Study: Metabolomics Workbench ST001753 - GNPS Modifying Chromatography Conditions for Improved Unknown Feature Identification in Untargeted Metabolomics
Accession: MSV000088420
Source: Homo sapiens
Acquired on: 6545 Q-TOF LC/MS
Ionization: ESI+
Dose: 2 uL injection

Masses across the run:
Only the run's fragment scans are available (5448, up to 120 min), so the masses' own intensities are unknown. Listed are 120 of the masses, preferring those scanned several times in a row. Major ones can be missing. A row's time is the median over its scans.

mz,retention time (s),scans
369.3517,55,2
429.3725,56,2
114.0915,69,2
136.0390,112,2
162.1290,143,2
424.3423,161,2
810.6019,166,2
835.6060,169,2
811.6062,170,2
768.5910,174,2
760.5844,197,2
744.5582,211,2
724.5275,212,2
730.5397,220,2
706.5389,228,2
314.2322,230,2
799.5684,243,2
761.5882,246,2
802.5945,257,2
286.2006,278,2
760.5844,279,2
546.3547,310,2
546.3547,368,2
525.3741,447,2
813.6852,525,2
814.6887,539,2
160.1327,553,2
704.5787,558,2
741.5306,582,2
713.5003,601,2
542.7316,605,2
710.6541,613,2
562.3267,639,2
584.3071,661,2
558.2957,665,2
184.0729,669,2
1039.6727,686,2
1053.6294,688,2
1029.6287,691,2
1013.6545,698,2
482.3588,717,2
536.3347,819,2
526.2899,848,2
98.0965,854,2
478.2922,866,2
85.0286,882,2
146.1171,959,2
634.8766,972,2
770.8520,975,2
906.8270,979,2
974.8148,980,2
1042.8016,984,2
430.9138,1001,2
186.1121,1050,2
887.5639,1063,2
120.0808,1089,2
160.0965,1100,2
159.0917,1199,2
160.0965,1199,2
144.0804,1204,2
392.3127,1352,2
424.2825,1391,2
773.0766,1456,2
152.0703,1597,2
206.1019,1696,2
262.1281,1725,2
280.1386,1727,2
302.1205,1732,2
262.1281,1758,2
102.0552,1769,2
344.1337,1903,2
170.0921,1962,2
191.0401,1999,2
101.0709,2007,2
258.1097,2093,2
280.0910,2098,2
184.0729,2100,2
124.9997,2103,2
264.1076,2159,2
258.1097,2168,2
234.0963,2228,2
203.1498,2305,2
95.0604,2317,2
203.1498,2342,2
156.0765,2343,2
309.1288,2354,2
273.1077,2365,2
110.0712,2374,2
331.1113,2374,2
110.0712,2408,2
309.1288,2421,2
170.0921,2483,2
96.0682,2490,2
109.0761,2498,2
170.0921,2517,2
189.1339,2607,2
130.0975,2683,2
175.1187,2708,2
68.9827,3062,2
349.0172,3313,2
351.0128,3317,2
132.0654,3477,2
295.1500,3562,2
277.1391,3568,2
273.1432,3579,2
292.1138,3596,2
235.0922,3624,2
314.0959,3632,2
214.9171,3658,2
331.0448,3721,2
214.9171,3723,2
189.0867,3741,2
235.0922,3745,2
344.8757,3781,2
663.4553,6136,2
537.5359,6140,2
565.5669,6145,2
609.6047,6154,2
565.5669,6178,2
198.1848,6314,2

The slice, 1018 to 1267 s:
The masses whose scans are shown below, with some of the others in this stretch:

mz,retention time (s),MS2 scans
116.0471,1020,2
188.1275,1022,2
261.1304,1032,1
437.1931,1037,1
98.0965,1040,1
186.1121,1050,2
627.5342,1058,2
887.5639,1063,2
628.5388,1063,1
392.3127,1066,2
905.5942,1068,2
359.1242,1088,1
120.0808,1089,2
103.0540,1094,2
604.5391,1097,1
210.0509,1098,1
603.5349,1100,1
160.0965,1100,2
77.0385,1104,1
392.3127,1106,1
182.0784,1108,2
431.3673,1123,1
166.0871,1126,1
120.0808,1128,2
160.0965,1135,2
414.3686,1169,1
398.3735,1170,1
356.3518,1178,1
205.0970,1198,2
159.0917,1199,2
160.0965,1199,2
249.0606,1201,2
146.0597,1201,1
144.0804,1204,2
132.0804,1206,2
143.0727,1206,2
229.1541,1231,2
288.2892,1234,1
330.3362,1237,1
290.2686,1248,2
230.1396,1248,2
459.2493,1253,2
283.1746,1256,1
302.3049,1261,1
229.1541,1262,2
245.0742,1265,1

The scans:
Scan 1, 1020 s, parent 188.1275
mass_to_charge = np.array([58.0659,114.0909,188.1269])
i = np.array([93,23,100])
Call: Composition C9H18NO3+; not identified further.
Fragment ions:
- 58.0659 C3H8N+
- 114.0909 C6H12NO+ loss of C3H6O2
- 188.1269 C9H18NO3+ (precursor)

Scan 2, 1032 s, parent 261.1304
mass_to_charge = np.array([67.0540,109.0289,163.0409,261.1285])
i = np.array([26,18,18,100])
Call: Tentatively pentaethylene glycol, OCCOCCOCCOCCOCCO (C10H22O6, [M+Na]+). This ion alone may not settle the call.
Fragment ions:
- 67.0540 C5H7+
- 109.0289 C6H5O2+
- 261.1285 C10H22NaO6+ (precursor)

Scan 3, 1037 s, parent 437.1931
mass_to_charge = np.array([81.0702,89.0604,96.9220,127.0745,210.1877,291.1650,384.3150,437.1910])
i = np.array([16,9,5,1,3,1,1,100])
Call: Best ion formula, uncertain: C24H30NaO6+.
Fragment ions:
- 81.0702 C6H9+
- 127.0745 C7H11O2+
- 437.1910 C24H30NaO6+ (precursor)

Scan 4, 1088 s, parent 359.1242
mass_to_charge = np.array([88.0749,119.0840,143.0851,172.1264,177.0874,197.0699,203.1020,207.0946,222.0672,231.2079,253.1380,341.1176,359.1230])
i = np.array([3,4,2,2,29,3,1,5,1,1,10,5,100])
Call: Mass differences fit C6H10O5 to 197.0699. Fragments with one fitting formula: 143.0851 C11H11+, 88.0749 C4H10NO+.

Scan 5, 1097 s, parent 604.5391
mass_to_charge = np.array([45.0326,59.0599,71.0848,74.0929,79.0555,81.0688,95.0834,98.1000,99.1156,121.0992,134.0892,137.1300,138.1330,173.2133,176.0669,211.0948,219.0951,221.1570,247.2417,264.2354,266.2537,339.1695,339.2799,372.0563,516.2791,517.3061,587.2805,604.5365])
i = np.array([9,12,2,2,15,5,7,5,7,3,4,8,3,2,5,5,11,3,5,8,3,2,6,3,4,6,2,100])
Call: Best ion formula, uncertain: C39H71O4+. What was isolated is the M+1 isotope of that ion.

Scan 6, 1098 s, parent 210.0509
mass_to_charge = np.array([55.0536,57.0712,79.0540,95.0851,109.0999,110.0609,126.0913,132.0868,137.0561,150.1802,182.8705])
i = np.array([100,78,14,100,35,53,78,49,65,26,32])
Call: Fragments with one fitting formula: 126.0913 C7H12NO+, 79.0540 C6H7+, 55.0536 C4H7+.

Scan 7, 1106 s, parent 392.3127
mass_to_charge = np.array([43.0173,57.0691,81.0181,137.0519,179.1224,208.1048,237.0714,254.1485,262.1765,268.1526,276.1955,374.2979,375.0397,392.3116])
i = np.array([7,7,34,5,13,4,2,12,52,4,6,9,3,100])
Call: Fragments with one fitting formula: 57.0691 C4H9+, 43.0173 C2H3O+. Formula candidates: C19H42N3O5+, score 0.09.

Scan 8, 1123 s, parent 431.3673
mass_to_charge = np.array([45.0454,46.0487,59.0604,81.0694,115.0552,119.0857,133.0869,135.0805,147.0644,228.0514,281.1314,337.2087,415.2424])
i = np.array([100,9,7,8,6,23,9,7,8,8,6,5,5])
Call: Fragments with one fitting formula: 135.0805 C9H11O+, 119.0857 C9H11+, 81.0694 C6H9+, 59.0604 C2H7N2+.

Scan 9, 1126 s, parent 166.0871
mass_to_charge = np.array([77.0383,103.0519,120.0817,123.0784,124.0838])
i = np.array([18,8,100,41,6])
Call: Best ion formula, uncertain: C9H12NO2+.

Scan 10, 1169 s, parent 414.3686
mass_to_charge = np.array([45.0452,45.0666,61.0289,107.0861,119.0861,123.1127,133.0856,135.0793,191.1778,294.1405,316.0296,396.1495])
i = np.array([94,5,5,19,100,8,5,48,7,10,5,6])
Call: Formula candidates: C23H48N3O3+, score 0.51. If right, neutral C23H47N3O3, [M+H]+. If C23H48N3O3+: fragment formulas: 135.0793 C9H11O+, 119.0861 C9H11+, 107.0861 C8H11+, 61.0289 C2H5O2+.

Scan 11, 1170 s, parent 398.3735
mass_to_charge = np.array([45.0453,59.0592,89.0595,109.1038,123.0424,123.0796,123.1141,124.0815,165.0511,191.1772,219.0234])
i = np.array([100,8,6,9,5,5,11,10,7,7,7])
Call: Fragments with one fitting formula: 89.0595 C4H9O2+, 59.0592 C2H7N2+. Formula candidates: C23H48N3O2+, score 0.40.

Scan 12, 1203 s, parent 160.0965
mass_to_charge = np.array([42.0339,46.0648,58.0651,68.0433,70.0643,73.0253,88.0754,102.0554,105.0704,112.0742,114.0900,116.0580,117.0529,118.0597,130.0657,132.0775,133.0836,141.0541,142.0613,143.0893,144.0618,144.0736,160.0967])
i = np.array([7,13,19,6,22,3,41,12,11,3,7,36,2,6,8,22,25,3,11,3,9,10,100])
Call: Composition C7H14NO3+; not identified further.
Fragment ions:
- 42.0339 C2H4N+
- 46.0648 C2H8N+
- 58.0651 C3H8N+
- 70.0643 C4H8N+ loss of C3H6O3
- 88.0754 C4H10NO+ loss of C3H4O2
- 102.0554 C4H8NO2+ loss of C3H6O
- 160.0967 C7H14NO3+ (precursor)

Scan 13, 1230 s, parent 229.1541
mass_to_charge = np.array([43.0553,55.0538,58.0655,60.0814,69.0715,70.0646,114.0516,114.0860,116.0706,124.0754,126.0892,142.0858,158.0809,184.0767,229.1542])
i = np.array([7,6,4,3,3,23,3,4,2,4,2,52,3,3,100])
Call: Tentatively Tmap, CC(C(=O)N1CCCC1C(=O)[O-])[N+](C)(C)C (C11H21N2O3, [M]+).
Fragment ions:
- 55.0538 C4H7+
- 58.0655 C3H8N+
- 60.0814 C3H10N+
- 70.0646 C4H8N+
- 116.0706 C5H10NO2+
- 124.0754 C7H10NO+
- 142.0858 C7H12NO2+ loss of C4H9NO
- 158.0809 C7H12NO3+ loss of C4H9N
- 229.1542 C11H21N2O3+ (precursor)
Possible structures for C11H20N2O3 [M]+ (probability):
- Tmap, CC(C(=O)N1CCCC1C(=O)[O-])[N+](C)(C)C, p=68%
- something else, p=32%

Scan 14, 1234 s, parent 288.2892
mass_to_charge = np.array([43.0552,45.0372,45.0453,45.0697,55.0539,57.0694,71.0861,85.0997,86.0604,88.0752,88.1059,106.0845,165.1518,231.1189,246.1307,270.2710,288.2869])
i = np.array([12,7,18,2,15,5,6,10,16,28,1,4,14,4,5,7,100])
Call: Fragments with one fitting formula: 88.0752 C4H10NO+, 86.0604 C4H8NO+, 71.0861 C5H11+, 57.0694 C4H9+, 55.0539 C4H7+, 45.0697 C3H9+.

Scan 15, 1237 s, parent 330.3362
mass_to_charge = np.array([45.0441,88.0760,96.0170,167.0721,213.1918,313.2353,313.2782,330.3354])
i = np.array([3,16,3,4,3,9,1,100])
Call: Best ion formula, uncertain: C20H44NO2+.

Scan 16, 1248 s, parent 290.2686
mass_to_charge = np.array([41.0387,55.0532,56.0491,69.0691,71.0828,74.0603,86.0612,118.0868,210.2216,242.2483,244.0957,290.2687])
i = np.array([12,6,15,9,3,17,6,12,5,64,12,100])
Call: [M+H]+ of C16H35NO3; a weak lead is N,N-bis(2-hydroxyethyl)dodecan-1-amine oxide, CCCCCCCCCCCC[N+]([O-])(CCO)CCO or something close to it.
Fragment ions:
- 41.0387 C3H5+
- 55.0532 C4H7+
- 56.0491 C3H6N+
- 69.0691 C5H9+
- 74.0603 C3H8NO+
- 118.0868 C5H12NO2+
- 210.2216 C14H28N+
- 242.2483 C15H32NO+ loss of CH4O2
- 290.2687 C16H36NO3+ (precursor)

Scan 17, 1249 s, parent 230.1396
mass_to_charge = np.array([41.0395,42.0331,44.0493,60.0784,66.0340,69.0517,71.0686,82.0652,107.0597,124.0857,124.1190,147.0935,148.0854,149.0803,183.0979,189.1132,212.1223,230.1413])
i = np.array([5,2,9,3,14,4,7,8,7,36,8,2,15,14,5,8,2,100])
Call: Fragments with one fitting formula: 107.0597 C6H7N2+, 82.0652 C5H8N+, 66.0340 C4H4N+, 44.0493 C2H6N+, 42.0331 C2H4N+, 41.0395 C3H5+.

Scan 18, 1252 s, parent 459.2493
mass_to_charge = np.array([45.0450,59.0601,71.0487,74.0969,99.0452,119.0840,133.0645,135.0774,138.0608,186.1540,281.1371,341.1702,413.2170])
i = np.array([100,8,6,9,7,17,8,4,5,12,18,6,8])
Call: Fragments with one fitting formula: 74.0969 C4H12N+, 59.0601 C2H7N2+.

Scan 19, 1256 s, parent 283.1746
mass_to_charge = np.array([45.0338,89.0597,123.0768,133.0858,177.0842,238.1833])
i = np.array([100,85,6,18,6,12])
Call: Tentatively Hexaethylene glycol, OCCOCCOCCOCCOCCOCCO (C12H26O7, [M+H]+).
Fragment ions:
- 45.0338 C2H5O+
- 89.0597 C4H9O2+
- 133.0858 C6H13O3+
Possible structures for C12H26O7 [M+H]+ (probability):
- Hexaethylene glycol, OCCOCCOCCOCCOCCOCCO, p=69%
- something else, p=31%

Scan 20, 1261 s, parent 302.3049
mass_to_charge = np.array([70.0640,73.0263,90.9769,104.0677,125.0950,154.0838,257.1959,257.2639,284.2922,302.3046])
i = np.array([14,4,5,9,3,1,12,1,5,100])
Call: Likely formula C18H39NO2 ([M+H]+, ion C18H40NO2+).

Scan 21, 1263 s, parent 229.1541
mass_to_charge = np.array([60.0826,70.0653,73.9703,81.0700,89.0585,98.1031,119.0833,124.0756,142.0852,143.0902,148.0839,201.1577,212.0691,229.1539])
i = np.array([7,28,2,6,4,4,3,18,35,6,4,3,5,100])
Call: Tentatively Tmap, CC(C(=O)N1CCCC1C(=O)[O-])[N+](C)(C)C (C11H21N2O3, [M]+). Class: Carboxylic acids and derivatives.
Fragment ions:
- 70.0653 C4H8N+
- 81.0700 C6H9+
- 124.0756 C7H10NO+
- 142.0852 C7H12NO2+ loss of C4H9NO
- 229.1539 C11H21N2O3+ (precursor)
Possible structures for C11H20N2O3 [M]+ (probability):
- Tmap, CC(C(=O)N1CCCC1C(=O)[O-])[N+](C)(C)C, p=67%
- something else, p=33%

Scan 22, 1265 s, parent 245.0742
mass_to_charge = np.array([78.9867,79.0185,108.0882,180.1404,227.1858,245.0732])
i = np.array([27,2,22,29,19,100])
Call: Best ion formula, uncertain: C7H14N2NaO6+. A better scan would help confirm this.

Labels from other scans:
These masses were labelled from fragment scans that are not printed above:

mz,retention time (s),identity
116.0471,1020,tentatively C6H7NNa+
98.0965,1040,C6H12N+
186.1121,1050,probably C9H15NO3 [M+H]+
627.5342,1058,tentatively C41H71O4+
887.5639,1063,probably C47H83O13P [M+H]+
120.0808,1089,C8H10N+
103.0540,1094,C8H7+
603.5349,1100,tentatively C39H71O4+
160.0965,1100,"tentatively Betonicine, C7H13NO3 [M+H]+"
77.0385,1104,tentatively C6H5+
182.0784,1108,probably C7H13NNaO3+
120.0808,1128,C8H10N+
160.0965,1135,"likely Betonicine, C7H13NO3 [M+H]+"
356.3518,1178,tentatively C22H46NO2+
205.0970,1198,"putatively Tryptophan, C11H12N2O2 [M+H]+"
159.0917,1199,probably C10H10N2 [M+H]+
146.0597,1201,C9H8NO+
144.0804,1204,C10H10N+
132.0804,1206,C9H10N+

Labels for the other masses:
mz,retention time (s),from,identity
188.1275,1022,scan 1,C9H18NO3+
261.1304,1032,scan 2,"tentatively pentaethylene glycol, C10H22O6 [M+Na]+, usually a lab contaminant"
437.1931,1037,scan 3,tentatively C24H30NaO6+
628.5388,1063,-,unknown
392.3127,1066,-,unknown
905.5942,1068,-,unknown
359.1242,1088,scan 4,unknown
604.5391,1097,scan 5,perhaps an isotope peak of C39H71O4+
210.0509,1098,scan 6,unknown
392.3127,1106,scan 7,unknown
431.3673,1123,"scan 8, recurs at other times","unknown (perhaps background, or a peak's tail)"
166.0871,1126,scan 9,tentatively C9H12NO2+
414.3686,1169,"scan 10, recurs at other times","unknown (perhaps background, or a peak's tail)"
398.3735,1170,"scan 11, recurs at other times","unknown (perhaps background, or a peak's tail)"
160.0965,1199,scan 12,C7H14NO3+
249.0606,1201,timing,probably [M+2Na-H]+ of the molecule that gives 205.0970 (putatively Tryptophan)
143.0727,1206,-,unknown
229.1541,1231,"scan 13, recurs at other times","tentatively Tmap, C11H21N2O3 [M]+ (perhaps background, or a peak's tail)"
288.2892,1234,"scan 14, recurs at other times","unknown (perhaps background, or a peak's tail)"
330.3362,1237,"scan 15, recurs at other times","tentatively C20H44NO2+ (perhaps background, or a peak's tail)"
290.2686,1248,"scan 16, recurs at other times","tentatively N,N-bis(2-hydroxyethyl)dodecan-1-amine oxide or an isomer, C16H35NO3 [M+H]+, usually a lab contaminant (perhaps background, or a peak's tail)"
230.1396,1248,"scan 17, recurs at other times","unknown (perhaps background, or a peak's tail)"
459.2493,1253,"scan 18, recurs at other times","unknown (perhaps background, or a peak's tail)"
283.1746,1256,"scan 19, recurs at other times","tentatively Hexaethylene glycol, C12H26O7 [M+H]+, usually a lab contaminant (perhaps background, or a peak's tail)"
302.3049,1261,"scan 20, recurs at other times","probably C18H39NO2 [M+H]+ (perhaps background, or a peak's tail)"
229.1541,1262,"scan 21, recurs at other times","tentatively Tmap, C11H21N2O3 [M]+ (perhaps background, or a peak's tail)"
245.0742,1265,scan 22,tentatively C7H14N2NaO6+

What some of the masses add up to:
- At 1198 s, 2 masses probably come from one molecule, putatively Tryptophan (C11H12N2O2): 205.0970 [M+H]+ and 249.0606 [M+2Na-H]+.